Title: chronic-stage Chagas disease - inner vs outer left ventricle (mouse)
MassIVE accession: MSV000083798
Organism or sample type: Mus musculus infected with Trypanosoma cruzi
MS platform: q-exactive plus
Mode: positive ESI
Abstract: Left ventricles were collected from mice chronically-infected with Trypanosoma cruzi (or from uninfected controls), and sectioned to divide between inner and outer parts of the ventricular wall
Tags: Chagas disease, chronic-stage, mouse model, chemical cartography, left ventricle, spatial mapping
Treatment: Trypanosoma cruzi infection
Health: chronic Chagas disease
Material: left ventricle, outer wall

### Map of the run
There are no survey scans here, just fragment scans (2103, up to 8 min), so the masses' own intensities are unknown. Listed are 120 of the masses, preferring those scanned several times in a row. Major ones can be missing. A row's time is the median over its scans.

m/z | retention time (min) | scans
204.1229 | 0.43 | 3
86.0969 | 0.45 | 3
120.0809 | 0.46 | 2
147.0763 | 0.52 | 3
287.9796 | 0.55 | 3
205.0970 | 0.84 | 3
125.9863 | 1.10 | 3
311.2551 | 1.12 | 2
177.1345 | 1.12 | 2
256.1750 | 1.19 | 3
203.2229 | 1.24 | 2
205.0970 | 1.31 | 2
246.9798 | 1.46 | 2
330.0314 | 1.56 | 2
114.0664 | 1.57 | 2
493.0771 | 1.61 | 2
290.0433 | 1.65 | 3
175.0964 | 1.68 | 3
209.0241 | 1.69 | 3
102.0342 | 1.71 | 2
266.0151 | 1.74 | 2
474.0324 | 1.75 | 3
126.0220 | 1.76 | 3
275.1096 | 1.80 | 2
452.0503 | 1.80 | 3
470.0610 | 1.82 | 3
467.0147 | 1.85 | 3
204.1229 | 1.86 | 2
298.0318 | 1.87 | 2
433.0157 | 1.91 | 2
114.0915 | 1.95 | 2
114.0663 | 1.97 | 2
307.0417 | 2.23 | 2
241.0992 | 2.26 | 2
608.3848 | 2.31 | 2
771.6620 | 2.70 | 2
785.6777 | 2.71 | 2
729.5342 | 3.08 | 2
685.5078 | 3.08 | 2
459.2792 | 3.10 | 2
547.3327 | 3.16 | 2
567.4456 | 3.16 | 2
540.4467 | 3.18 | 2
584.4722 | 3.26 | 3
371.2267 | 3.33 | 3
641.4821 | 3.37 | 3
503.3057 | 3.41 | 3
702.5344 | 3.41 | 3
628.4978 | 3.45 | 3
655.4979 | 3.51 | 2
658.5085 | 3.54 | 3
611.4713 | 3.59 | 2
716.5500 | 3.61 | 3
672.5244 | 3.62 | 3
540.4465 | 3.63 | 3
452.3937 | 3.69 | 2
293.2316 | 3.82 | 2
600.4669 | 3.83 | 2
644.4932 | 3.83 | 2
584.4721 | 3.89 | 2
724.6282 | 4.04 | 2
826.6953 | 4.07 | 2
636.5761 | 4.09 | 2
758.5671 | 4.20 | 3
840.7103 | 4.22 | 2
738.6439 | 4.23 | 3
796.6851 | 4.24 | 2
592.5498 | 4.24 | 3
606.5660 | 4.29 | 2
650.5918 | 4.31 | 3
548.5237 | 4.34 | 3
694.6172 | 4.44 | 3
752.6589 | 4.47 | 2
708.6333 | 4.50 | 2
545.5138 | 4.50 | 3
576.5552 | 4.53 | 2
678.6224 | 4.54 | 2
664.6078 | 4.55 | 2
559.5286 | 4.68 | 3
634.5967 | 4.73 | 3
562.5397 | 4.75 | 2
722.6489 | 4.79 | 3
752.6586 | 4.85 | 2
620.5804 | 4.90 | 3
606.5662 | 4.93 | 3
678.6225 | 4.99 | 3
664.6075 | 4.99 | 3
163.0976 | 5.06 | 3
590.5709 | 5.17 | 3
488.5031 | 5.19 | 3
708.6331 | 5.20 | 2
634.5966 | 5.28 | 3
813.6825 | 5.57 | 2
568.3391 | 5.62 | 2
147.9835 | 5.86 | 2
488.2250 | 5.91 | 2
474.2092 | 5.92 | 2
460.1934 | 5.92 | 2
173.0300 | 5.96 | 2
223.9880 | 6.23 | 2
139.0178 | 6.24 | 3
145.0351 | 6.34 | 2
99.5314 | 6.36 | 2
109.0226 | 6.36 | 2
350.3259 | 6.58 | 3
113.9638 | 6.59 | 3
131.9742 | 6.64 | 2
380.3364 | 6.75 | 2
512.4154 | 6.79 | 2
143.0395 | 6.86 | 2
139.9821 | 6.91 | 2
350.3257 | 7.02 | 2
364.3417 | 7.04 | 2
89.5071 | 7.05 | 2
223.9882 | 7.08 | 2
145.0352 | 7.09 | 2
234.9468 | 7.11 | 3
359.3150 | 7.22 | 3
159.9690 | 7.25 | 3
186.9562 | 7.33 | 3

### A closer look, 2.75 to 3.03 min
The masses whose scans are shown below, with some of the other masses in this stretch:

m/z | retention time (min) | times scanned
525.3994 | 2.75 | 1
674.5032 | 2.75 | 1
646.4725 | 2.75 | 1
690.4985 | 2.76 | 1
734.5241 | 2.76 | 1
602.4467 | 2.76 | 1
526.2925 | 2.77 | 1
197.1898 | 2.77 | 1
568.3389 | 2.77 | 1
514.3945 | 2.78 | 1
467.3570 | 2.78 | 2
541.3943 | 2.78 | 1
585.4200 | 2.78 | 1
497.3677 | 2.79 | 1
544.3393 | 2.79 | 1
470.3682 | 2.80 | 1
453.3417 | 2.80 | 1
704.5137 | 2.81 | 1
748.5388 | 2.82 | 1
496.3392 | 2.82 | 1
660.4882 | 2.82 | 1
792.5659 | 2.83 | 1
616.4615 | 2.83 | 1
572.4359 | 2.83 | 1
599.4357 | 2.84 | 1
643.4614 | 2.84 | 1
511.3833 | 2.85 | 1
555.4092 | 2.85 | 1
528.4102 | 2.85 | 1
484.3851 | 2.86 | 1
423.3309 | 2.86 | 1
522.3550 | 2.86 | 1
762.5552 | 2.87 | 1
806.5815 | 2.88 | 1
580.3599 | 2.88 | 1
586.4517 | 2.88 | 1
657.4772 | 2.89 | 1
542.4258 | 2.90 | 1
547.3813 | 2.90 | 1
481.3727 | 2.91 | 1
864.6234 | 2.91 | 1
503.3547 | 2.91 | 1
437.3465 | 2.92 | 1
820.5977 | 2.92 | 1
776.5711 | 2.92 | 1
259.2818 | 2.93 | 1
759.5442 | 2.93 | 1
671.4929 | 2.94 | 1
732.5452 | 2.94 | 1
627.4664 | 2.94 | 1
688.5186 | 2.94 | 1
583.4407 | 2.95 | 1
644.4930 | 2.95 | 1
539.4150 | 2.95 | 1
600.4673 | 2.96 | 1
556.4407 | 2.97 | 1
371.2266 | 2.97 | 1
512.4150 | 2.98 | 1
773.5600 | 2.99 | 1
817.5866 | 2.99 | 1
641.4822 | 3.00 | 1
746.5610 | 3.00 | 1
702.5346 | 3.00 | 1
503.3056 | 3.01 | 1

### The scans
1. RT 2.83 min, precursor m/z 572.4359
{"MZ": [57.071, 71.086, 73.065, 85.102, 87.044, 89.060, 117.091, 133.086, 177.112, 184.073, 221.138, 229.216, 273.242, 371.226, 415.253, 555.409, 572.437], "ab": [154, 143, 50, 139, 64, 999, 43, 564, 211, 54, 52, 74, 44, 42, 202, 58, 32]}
Tentatively CCCCCCCCCCOCCOCCOCCOCCOCCOCCOCCOCCOCCO or a related isomer (C28H58O10, [M+NH4]+). Class: Organooxygen compounds.
Fragment ions:
572.437: C28H62NO10+ precursor
555.409: C28H59O10+
415.253: C18H39O10+
273.242: C16H33O3+
229.216: C14H29O2+
221.138: C10H21O5+
117.091: C6H13O2+
89.060: C4H9O2+
87.044: C4H7O2+
85.102: C6H13+
73.065: C4H9O+
71.086: C5H11+
57.071: C4H9+

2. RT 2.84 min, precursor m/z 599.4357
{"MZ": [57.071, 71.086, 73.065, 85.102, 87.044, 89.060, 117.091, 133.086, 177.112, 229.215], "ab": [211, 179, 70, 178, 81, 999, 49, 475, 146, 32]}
Tentatively CCCCCCCCCCOCCOCCOCCOCCOCCOCCOCCOCCOCCOCCO or a related isomer (C30H62O11, [M+H]+). Class: Organooxygen compounds.
Fragment ions:
117.091: C6H13O2+
89.060: C4H9O2+
87.044: C4H7O2+
85.102: C6H13+
73.065: C4H9O+
71.086: C5H11+
57.071: C4H9+

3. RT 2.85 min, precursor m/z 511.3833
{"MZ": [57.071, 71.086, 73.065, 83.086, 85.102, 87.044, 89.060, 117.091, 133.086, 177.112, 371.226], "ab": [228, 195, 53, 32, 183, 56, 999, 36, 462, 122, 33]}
Tentatively CCCCCCCCCCOCCOCCOCCOCCOCCOCCOCCOCCO or a related isomer (C26H54O9, [M+H]+). Class: Organooxygen compounds.
Fragment ions:
89.060: C4H9O2+
87.044: C4H7O2+
85.102: C6H13+
73.065: C4H9O+
71.086: C5H11+
57.071: C4H9+

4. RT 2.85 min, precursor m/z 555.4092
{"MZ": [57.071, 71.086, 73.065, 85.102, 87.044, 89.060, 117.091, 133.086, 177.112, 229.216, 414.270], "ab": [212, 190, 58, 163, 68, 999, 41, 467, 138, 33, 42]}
Appears at about the same time as scan 1, and the two masses fit one molecule, C28H58O10, as [M+NH4]+ there and [M+H]+ here. Tentatively CCCCCCCCCCOCCOCCOCCOCCOCCOCCOCCOCCOCCO or a related isomer (C28H58O10, [M+H]+). Class: Organooxygen compounds.
Fragment ions:
117.091: C6H13O2+
89.060: C4H9O2+
87.044: C4H7O2+
85.102: C6H13+
73.065: C4H9O+
71.086: C5H11+
57.071: C4H9+

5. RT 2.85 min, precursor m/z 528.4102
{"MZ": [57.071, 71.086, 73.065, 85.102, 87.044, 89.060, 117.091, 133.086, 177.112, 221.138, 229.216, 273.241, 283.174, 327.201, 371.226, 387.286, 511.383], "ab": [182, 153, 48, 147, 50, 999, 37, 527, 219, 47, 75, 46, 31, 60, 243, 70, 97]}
Comes out with scan 3, and together they fit one molecule, C26H54O9, as [M+H]+ there and [M+NH4]+ here. Likely CCCCCCCCCCOCCOCCOCCOCCOCCOCCOCCOCCO or a close isomer (C26H54O9, [M+NH4]+). Class: Organooxygen compounds.
Fragment ions:
511.383: C26H55O9+
371.226: C16H35O9+
327.201: C14H31O8+
229.216: C14H29O2+
221.138: C10H21O5+
89.060: C4H9O2+
87.044: C4H7O2+
85.102: C6H13+
73.065: C4H9O+
71.086: C5H11+
57.071: C4H9+

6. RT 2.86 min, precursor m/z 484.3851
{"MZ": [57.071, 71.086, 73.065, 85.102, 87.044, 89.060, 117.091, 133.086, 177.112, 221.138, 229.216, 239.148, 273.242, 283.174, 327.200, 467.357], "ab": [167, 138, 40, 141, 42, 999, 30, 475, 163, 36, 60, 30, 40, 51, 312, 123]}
Tentatively CCCCCCCCCCOCCOCCOCCOCCOCCOCCOCCO or a related isomer (C24H50O8, [M+NH4]+). Class: Organooxygen compounds.
Fragment ions:
467.357: C24H51O8+
327.200: C14H31O8+
283.174: C12H27O7+
229.216: C14H29O2+
89.060: C4H9O2+
87.044: C4H7O2+
85.102: C6H13+
73.065: C4H9O+
71.086: C5H11+
57.071: C4H9+

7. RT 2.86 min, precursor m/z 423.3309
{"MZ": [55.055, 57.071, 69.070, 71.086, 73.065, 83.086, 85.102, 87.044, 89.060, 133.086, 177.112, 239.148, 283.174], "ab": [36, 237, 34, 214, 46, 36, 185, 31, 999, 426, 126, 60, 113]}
Tentatively CCCCCCCCCCOCCOCCOCCOCCOCCOCCO or a related isomer (C22H46O7, [M+H]+). Class: Organooxygen compounds.
Fragment ions:
283.174: C12H27O7+
239.148: C10H23O6+
89.060: C4H9O2+
85.102: C6H13+
73.065: C4H9O+
71.086: C5H11+
57.071: C4H9+

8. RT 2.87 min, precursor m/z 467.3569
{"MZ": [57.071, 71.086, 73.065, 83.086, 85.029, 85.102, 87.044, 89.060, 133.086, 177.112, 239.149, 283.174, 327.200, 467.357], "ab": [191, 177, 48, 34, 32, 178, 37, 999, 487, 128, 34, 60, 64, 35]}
Comes out with scan 6, and the two masses fit one molecule, C24H50O8, as [M+NH4]+ there and [M+H]+ here. So this ion is probably C24H51O8+.
Fragment ions:
467.357: C24H51O8+ precursor
327.200: C14H31O8+
283.174: C12H27O7+
89.060: C4H9O2+
85.102: C6H13+
73.065: C4H9O+
71.086: C5H11+
57.071: C4H9+
Possible structures for C24H50O8 [M+H]+ (probability):
CCCCCCCCCCOCCOCCOCCOCCOCCOCCOCCO (0.47)
none of these (0.53)

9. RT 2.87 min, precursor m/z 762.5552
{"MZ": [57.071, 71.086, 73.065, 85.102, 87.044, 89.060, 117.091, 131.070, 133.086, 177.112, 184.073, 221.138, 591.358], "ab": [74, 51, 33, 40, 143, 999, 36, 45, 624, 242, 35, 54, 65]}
Best ion formula, uncertain: C37H80NO14+. Class: Organooxygen compounds.
Fragment ions:
591.358: C26H55O14+
221.138: C10H21O5+
131.070: C6H11O3+
89.060: C4H9O2+
87.044: C4H7O2+
71.086: C5H11+
57.071: C4H9+
Possible structures for C37H76O14 [M+NH4]+ (probability):
CCCCCCCCCCCOCCOCCOCCOCCOCCOCCOCCOCCOCCOCCOCCOCCOCCO (0.49)
none of these (0.51)

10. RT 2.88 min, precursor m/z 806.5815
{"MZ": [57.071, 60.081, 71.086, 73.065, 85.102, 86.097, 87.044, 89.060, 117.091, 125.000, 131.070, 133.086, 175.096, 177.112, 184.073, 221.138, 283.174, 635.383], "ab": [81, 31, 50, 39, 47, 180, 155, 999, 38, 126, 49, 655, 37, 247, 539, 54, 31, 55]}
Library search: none. No formula scored well. Low-mass fragments fit 89.060 C4H9O2+, 87.044 C4H7O2+, 86.097 C5H12N+, 71.086 C5H11+, 57.071 C4H9+.

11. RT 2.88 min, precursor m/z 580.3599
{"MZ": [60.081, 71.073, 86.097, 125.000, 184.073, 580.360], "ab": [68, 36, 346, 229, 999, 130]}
Ion C28H55NO9P+, likely [M+H]+ of C28H54NO9P; structure open. Class: Glycerophospholipids.
Fragment ions:
580.360: C28H55NO9P+ precursor
184.073: C5H15NO4P+
125.000: C2H6O4P+
86.097: C5H12N+
60.081: C3H10N+

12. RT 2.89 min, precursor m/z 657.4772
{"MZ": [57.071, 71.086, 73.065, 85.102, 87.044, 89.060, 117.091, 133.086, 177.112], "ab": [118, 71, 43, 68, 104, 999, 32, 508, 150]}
Tentatively CCCCCCCCCCCOCCOCCOCCOCCOCCOCCOCCOCCOCCOCCOCCO or a related isomer (C33H68O12, [M+H]+). Class: Organooxygen compounds.
Fragment ions:
89.060: C4H9O2+
87.044: C4H7O2+
85.102: C6H13+
73.065: C4H9O+
71.086: C5H11+
57.071: C4H9+

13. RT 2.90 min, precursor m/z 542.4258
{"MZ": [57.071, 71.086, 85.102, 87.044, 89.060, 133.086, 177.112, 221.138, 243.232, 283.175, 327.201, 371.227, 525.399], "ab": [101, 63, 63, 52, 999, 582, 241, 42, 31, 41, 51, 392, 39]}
Level 3: related to the [M+NH4]+ ion of Polidocanol, CCCCCCCCCCCCOCCOCCOCCOCCOCCOCCOCCOCCOCCO, with -C3H6O (-58.0419 Da). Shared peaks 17, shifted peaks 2. Ion C27H60NO9+, neutral C27H56O9. The link is tentative.
Fragment ions:
525.399: C27H57O9+
371.227: C16H35O9+
327.201: C14H31O8+
283.175: C12H27O7+
243.232: C15H31O2+
221.138: C10H21O5+
89.060: C4H9O2+
87.044: C4H7O2+
85.102: C6H13+
71.086: C5H11+
57.071: C4H9+

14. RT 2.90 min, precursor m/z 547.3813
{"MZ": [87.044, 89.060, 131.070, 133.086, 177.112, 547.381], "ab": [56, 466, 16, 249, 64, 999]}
Comes out with scan 13, and the two masses fit one molecule, C27H56O9, as [M+NH4]+ there and [M+Na]+ here. That would make the ion C27H56NaO9+.
Fragment ions:
547.381: C27H56NaO9+ precursor
89.060: C4H9O2+
87.044: C4H7O2+

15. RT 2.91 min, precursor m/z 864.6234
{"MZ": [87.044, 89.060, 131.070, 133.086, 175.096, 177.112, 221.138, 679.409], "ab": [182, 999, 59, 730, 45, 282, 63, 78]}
Tentatively CCCCCCCCCCCCOCCOCCOCCOCCOCCOCCOCCOCCOCCOCCOCCOCCOCCOCCOCCO or a related isomer (C42H86O16, [M+NH4]+).
Fragment ions:
221.138: C10H21O5+
175.096: C8H15O4+
131.070: C6H11O3+
89.060: C4H9O2+
87.044: C4H7O2+

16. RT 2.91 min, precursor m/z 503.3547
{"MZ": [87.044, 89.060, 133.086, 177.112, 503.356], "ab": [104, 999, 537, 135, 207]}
Ion C25H52NaO8+, likely [M+Na]+ of C25H52O8; structure open. Class: Organooxygen compounds. Another ion of the same compound would help confirm this.
Fragment ions:
503.356: C25H52NaO8+ precursor
89.060: C4H9O2+
87.044: C4H7O2+

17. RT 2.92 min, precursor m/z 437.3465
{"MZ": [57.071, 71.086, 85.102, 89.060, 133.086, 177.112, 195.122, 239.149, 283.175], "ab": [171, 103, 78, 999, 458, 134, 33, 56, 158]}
Tentatively CCCCCCCCCCCOCCOCCOCCOCCOCCOCCO or a related isomer (C23H48O7, [M+H]+). Class: Organooxygen compounds.
Fragment ions:
283.175: C12H27O7+
239.149: C10H23O6+
89.060: C4H9O2+
85.102: C6H13+
71.086: C5H11+
57.071: C4H9+

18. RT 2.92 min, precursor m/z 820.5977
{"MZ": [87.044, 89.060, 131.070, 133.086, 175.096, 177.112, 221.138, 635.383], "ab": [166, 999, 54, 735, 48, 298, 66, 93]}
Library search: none. No formula scored well. Low-mass fragments fit 89.060 C4H9O2+, 87.044 C4H7O2+.

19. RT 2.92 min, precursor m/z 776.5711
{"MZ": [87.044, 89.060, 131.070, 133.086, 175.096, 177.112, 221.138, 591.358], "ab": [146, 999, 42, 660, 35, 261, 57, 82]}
Best ion formula, uncertain: C38H82NO14+. Class: Organooxygen compounds.
Fragment ions:
591.358: C26H55O14+
221.138: C10H21O5+
131.070: C6H11O3+
89.060: C4H9O2+
87.044: C4H7O2+
Possible structures for C38H78O14 [M+NH4]+ (probability):
CCCCCCCCCCCCOCCOCCOCCOCCOCCOCCOCCOCCOCCOCCOCCOCCOCCO (0.42)
none of these (0.58)

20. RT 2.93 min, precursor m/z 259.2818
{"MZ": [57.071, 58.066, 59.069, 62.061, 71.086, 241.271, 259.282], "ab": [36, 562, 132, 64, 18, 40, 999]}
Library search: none. No formula scored well. Low-mass fragments fit 58.066 C3H8N+, 57.071 C4H9+.

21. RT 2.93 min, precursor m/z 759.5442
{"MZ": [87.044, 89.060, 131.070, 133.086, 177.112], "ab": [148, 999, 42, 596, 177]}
Best ion formula, uncertain: C38H79O14+. Class: Organooxygen compounds.
Fragment ions:
131.070: C6H11O3+
89.060: C4H9O2+
87.044: C4H7O2+

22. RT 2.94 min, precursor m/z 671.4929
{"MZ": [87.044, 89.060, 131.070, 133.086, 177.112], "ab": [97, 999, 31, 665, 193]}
Best ion formula, uncertain: C34H71O12+. Class: Organooxygen compounds.
Fragment ions:
89.060: C4H9O2+
87.044: C4H7O2+

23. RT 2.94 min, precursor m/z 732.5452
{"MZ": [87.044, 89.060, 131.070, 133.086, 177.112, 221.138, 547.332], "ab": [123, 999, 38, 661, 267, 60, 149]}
Tentatively CCCCCCCCCCCCOCCOCCOCCOCCOCCOCCOCCOCCOCCOCCOCCOCCO or a related isomer (C36H74O13, [M+NH4]+). Class: Organooxygen compounds.
Fragment ions:
547.332: C24H51O13+
221.138: C10H21O5+
89.060: C4H9O2+
87.044: C4H7O2+

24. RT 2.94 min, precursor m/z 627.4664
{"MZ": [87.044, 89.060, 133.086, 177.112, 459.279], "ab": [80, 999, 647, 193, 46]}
Tentatively CCCCCCCCCCCCOCCOCCOCCOCCOCCOCCOCCOCCOCCOCCO or a related isomer (C32H66O11, [M+H]+). Class: Organooxygen compounds.
Fragment ions:
459.279: C20H43O11+
89.060: C4H9O2+
87.044: C4H7O2+

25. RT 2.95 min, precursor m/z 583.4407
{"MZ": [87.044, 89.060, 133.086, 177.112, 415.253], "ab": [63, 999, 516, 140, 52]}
Tentatively Polidocanol, CCCCCCCCCCCCOCCOCCOCCOCCOCCOCCOCCOCCOCCO or a related isomer (C30H62O10, [M+H]+). Class: Organooxygen compounds.
Fragment ions:
415.253: C18H39O10+
89.060: C4H9O2+
87.044: C4H7O2+

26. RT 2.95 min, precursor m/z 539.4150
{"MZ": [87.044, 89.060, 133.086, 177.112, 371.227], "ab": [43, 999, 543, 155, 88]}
Tentatively Octaethylene glycol monododecyl ether, CCCCCCCCCCCCOCCOCCOCCOCCOCCOCCOCCOCCO or a related isomer (C28H58O9, [M+H]+). Class: Organooxygen compounds.
Fragment ions:
371.227: C16H35O9+
89.060: C4H9O2+
87.044: C4H7O2+
Possible structures for C28H58O9 [M+H]+ (probability):
Octaethylene glycol monododecyl ether, CCCCCCCCCCCCOCCOCCOCCOCCOCCOCCOCCOCCO (0.46)
none of these (0.54)

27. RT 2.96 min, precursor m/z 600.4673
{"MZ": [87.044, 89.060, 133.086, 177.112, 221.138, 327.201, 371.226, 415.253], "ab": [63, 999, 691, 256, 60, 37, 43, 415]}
Comes out with scan 25, and together they fit one molecule, C30H62O10, as [M+H]+ there and [M+NH4]+ here. Likely Polidocanol, CCCCCCCCCCCCOCCOCCOCCOCCOCCOCCOCCOCCOCCO or a close isomer (C30H62O10, [M+NH4]+). Class: Organooxygen compounds.
Fragment ions:
415.253: C18H39O10+
221.138: C10H21O5+
89.060: C4H9O2+
87.044: C4H7O2+

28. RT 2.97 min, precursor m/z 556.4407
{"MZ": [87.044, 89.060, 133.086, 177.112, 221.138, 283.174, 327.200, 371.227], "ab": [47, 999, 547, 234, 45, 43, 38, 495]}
Likely Octaethylene glycol monododecyl ether, CCCCCCCCCCCCOCCOCCOCCOCCOCCOCCOCCOCCO or a close isomer (C28H58O9, [M+NH4]+). Class: Organooxygen compounds.
Fragment ions:
371.227: C16H35O9+
221.138: C10H21O5+
89.060: C4H9O2+
87.044: C4H7O2+

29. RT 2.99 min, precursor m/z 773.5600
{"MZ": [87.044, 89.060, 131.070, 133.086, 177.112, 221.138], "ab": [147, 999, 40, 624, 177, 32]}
Best ion formula, uncertain: C39H81O14+. Another ion of the same compound would help confirm this.
Fragment ions:
131.070: C6H11O3+
89.060: C4H9O2+
87.044: C4H7O2+

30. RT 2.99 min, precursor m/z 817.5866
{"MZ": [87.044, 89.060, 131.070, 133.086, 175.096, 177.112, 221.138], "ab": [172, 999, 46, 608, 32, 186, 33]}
Tentatively CCCCCCCCCCCCCOCCOCCOCCOCCOCCOCCOCCOCCOCCOCCOCCOCCOCCOCCO or a related isomer (C41H84O15, [M+H]+).
Fragment ions:
131.070: C6H11O3+
89.060: C4H9O2+
87.044: C4H7O2+

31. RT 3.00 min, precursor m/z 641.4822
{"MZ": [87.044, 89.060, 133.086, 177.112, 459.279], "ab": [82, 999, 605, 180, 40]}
Ion C33H69O11+, likely [M+H]+ of C33H68O11; structure open.
Fragment ions:
89.060: C4H9O2+
87.044: C4H7O2+
Possible structures for C33H68O11 [M+H]+ (probability):
C13-Alcohol-10-ethoxylate, CCCCCCCCCCCCCOCCOCCOCCOCCOCCOCCOCCOCCOCCOCCO (0.16)
none of these (0.84)

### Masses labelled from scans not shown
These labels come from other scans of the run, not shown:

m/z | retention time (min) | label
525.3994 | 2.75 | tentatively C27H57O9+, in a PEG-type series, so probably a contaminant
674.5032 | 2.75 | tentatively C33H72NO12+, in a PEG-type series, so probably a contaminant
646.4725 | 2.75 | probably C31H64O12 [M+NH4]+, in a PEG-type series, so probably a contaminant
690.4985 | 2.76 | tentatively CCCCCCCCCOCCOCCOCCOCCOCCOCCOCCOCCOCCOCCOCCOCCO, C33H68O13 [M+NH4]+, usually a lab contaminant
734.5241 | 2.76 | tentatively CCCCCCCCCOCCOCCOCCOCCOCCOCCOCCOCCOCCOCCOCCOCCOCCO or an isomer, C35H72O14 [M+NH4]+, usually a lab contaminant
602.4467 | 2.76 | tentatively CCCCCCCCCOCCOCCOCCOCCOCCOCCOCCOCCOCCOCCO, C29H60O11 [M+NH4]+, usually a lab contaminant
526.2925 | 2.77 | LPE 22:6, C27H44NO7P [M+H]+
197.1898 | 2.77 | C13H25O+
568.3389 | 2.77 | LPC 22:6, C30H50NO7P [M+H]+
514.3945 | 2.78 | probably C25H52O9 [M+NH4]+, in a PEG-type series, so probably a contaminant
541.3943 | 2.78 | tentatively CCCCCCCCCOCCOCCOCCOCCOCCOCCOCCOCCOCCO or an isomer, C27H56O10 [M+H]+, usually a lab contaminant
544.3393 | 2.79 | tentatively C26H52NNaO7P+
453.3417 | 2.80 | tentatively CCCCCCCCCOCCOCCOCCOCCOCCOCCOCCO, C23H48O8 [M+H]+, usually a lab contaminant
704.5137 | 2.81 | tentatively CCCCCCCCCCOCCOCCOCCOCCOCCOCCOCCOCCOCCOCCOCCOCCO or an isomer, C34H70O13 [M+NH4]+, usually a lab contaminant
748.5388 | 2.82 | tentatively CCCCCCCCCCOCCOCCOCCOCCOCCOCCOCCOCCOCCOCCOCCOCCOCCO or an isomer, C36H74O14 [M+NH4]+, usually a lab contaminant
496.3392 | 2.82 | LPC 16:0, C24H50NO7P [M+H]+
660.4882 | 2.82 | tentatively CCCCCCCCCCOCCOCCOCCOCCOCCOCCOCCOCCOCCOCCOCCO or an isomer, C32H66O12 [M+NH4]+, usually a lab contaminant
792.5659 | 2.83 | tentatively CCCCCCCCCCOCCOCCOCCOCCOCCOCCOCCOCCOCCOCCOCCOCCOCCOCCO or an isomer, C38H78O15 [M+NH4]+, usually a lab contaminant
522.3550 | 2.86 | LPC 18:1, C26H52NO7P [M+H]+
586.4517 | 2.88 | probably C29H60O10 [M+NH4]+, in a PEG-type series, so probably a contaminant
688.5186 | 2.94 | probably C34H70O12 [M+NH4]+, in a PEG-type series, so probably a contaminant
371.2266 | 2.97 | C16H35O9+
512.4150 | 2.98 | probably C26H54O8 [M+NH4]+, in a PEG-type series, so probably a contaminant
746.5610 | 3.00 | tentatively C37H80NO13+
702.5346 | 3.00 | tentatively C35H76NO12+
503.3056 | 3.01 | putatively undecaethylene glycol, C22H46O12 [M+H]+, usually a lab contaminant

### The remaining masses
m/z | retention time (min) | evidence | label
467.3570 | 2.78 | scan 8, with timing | probably [M+H]+ of the molecule that gives 484.3851 (tentatively CCCCCCCCCCOCCOCCOCCOCCOCCOCCOCCO or an isomer), usually a lab contaminant
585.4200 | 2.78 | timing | probably [M+H]+ of the molecule that gives 602.4467 (tentatively CCCCCCCCCOCCOCCOCCOCCOCCOCCOCCOCCOCCOCCO), usually a lab contaminant
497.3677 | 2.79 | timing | probably [M+H]+ of the molecule that gives 514.3945 (C25H52O9), in a PEG-type series, so probably a contaminant
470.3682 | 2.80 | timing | probably [M+NH4]+ of the molecule that gives 453.3417 (tentatively CCCCCCCCCOCCOCCOCCOCCOCCOCCOCCO), usually a lab contaminant
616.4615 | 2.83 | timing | probably [M+NH4]+ of the molecule that gives 599.4357 (tentatively CCCCCCCCCCOCCOCCOCCOCCOCCOCCOCCOCCOCCOCCO or an isomer), usually a lab contaminant
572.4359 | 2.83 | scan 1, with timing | probably [M+NH4]+ of the molecule that gives 555.4092 (tentatively CCCCCCCCCCOCCOCCOCCOCCOCCOCCOCCOCCOCCO or an isomer), usually a lab contaminant
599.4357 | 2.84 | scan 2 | tentatively CCCCCCCCCCOCCOCCOCCOCCOCCOCCOCCOCCOCCOCCO or an isomer, C30H62O11 [M+H]+, usually a lab contaminant
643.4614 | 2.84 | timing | probably [M+H]+ of the molecule that gives 660.4882 (tentatively CCCCCCCCCCOCCOCCOCCOCCOCCOCCOCCOCCOCCOCCOCCO or an isomer), usually a lab contaminant
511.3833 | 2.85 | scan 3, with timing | probably [M+H]+ of the molecule that gives 528.4102 (likely CCCCCCCCCCOCCOCCOCCOCCOCCOCCOCCOCCO or an isomer), usually a lab contaminant
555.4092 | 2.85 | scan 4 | tentatively CCCCCCCCCCOCCOCCOCCOCCOCCOCCOCCOCCOCCO or an isomer, C28H58O10 [M+H]+, usually a lab contaminant
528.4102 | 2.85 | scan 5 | likely CCCCCCCCCCOCCOCCOCCOCCOCCOCCOCCOCCO or an isomer, C26H54O9 [M+NH4]+, usually a lab contaminant
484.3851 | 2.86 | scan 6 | tentatively CCCCCCCCCCOCCOCCOCCOCCOCCOCCOCCO or an isomer, C24H50O8 [M+NH4]+, usually a lab contaminant
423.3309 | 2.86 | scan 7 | tentatively CCCCCCCCCCOCCOCCOCCOCCOCCOCCO or an isomer, C22H46O7 [M+H]+, usually a lab contaminant
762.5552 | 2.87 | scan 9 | tentatively C37H80NO14+, in a PEG-type series, so probably a contaminant
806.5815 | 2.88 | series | likely a PEG-type polymer or detergent, in a series with steps of C2H4O
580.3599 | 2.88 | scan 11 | probably C28H54NO9P [M+H]+
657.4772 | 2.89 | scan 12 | tentatively CCCCCCCCCCCOCCOCCOCCOCCOCCOCCOCCOCCOCCOCCOCCO or an isomer, C33H68O12 [M+H]+, usually a lab contaminant
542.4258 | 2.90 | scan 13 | probably C27H56O9 [M+NH4]+, in a PEG-type series, so probably a contaminant
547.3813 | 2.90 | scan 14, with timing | probably [M+Na]+ of the molecule that gives 542.4258 (C27H56O9), in a PEG-type series, so probably a contaminant
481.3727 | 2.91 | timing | probably [M+H]+ of the molecule that gives 503.3547 (C25H52O8)
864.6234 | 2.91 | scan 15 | tentatively CCCCCCCCCCCCOCCOCCOCCOCCOCCOCCOCCOCCOCCOCCOCCOCCOCCOCCOCCO or an isomer, C42H86O16 [M+NH4]+, usually a lab contaminant
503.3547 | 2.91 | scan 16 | probably C25H52O8 [M+Na]+
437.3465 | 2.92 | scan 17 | tentatively CCCCCCCCCCCOCCOCCOCCOCCOCCOCCO or an isomer, C23H48O7 [M+H]+, usually a lab contaminant
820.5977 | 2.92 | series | likely a PEG-type polymer or detergent, in a series with steps of C2H4O
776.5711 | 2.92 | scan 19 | tentatively C38H82NO14+, in a PEG-type series, so probably a contaminant
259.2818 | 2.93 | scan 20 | unknown
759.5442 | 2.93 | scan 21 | tentatively C38H79O14+
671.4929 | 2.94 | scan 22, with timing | probably [M+H]+ of the molecule that gives 688.5186 (C34H70O12), in a PEG-type series, so probably a contaminant
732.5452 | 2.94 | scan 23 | tentatively CCCCCCCCCCCCOCCOCCOCCOCCOCCOCCOCCOCCOCCOCCOCCOCCO or an isomer, C36H74O13 [M+NH4]+, usually a lab contaminant
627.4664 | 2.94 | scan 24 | tentatively CCCCCCCCCCCCOCCOCCOCCOCCOCCOCCOCCOCCOCCOCCO or an isomer, C32H66O11 [M+H]+, usually a lab contaminant
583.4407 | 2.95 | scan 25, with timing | probably [M+H]+ of the molecule that gives 600.4673 (likely Polidocanol or an isomer), usually a lab contaminant
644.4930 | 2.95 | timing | probably [M+NH4]+ of the molecule that gives 627.4664 (tentatively CCCCCCCCCCCCOCCOCCOCCOCCOCCOCCOCCOCCOCCOCCO or an isomer), usually a lab contaminant
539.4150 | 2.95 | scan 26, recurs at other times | tentatively Octaethylene glycol monododecyl ether or an isomer, C28H58O9 [M+H]+, usually a lab contaminant (perhaps background, or a peak's tail)
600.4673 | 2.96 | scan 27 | likely Polidocanol or an isomer, C30H62O10 [M+NH4]+, usually a lab contaminant
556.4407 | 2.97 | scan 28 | likely Octaethylene glycol monododecyl ether or an isomer, C28H58O9 [M+NH4]+, usually a lab contaminant
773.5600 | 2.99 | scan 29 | tentatively C39H81O14+
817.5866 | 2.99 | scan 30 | tentatively CCCCCCCCCCCCCOCCOCCOCCOCCOCCOCCOCCOCCOCCOCCOCCOCCOCCOCCO or an isomer, C41H84O15 [M+H]+, usually a lab contaminant
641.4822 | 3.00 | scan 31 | probably C33H68O11 [M+H]+

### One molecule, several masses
- At 2.76 min, 2 masses probably come from one molecule, tentatively CCCCCCCCCOCCOCCOCCOCCOCCOCCOCCOCCOCCOCCO (C29H60O11), usually a lab contaminant: 602.4467 [M+NH4]+ and 585.4200 [M+H]+.
- At 2.78 min, 2 masses probably come from one molecule, C25H52O9, in a PEG-type series, so probably a contaminant: 514.3945 [M+NH4]+ and 497.3677 [M+H]+.
- At 2.80 min, 2 masses probably come from one molecule, tentatively CCCCCCCCCOCCOCCOCCOCCOCCOCCOCCO (C23H48O8), usually a lab contaminant: 453.3417 [M+H]+ and 470.3682 [M+NH4]+.
- At 2.82 min, 2 masses probably come from one molecule, tentatively CCCCCCCCCCOCCOCCOCCOCCOCCOCCOCCOCCOCCOCCOCCO or an isomer (C32H66O12), usually a lab contaminant: 660.4882 [M+NH4]+ and 643.4614 [M+H]+.
- At 2.84 min, 2 masses probably come from one molecule, tentatively CCCCCCCCCCOCCOCCOCCOCCOCCOCCOCCOCCOCCOCCO or an isomer (C30H62O11), usually a lab contaminant: 599.4357 [M+H]+ and 616.4615 [M+NH4]+.
- At 2.85 min, 2 masses probably come from one molecule, tentatively CCCCCCCCCCOCCOCCOCCOCCOCCOCCOCCOCCOCCO or an isomer (C28H58O10), usually a lab contaminant: 555.4092 [M+H]+ and 572.4359 [M+NH4]+.
- At 2.85 min, 2 masses probably come from one molecule, likely CCCCCCCCCCOCCOCCOCCOCCOCCOCCOCCOCCO or an isomer (C26H54O9), usually a lab contaminant: 528.4102 [M+NH4]+ and 511.3833 [M+H]+.
- At 2.86 min, 2 masses probably come from one molecule, tentatively CCCCCCCCCCOCCOCCOCCOCCOCCOCCOCCO or an isomer (C24H50O8), usually a lab contaminant: 484.3851 [M+NH4]+ and 467.3570 [M+H]+.
- At 2.90 min, 2 masses probably come from one molecule, C27H56O9, in a PEG-type series, so probably a contaminant: 542.4258 [M+NH4]+ and 547.3813 [M+Na]+.
- At 2.91 min, 2 masses probably come from one molecule, C25H52O8: 503.3547 [M+Na]+ and 481.3727 [M+H]+.
- At 2.94 min, 2 masses probably come from one molecule, tentatively CCCCCCCCCCCCOCCOCCOCCOCCOCCOCCOCCOCCOCCOCCO or an isomer (C32H66O11), usually a lab contaminant: 627.4664 [M+H]+ and 644.4930 [M+NH4]+.
- At 2.94 min, 2 masses probably come from one molecule, C34H70O12, in a PEG-type series, so probably a contaminant: 688.5186 [M+NH4]+ and 671.4929 [M+H]+.
- At 2.96 min, 2 masses probably come from one molecule, likely Polidocanol or an isomer (C30H62O10), usually a lab contaminant: 600.4673 [M+NH4]+ and 583.4407 [M+H]+.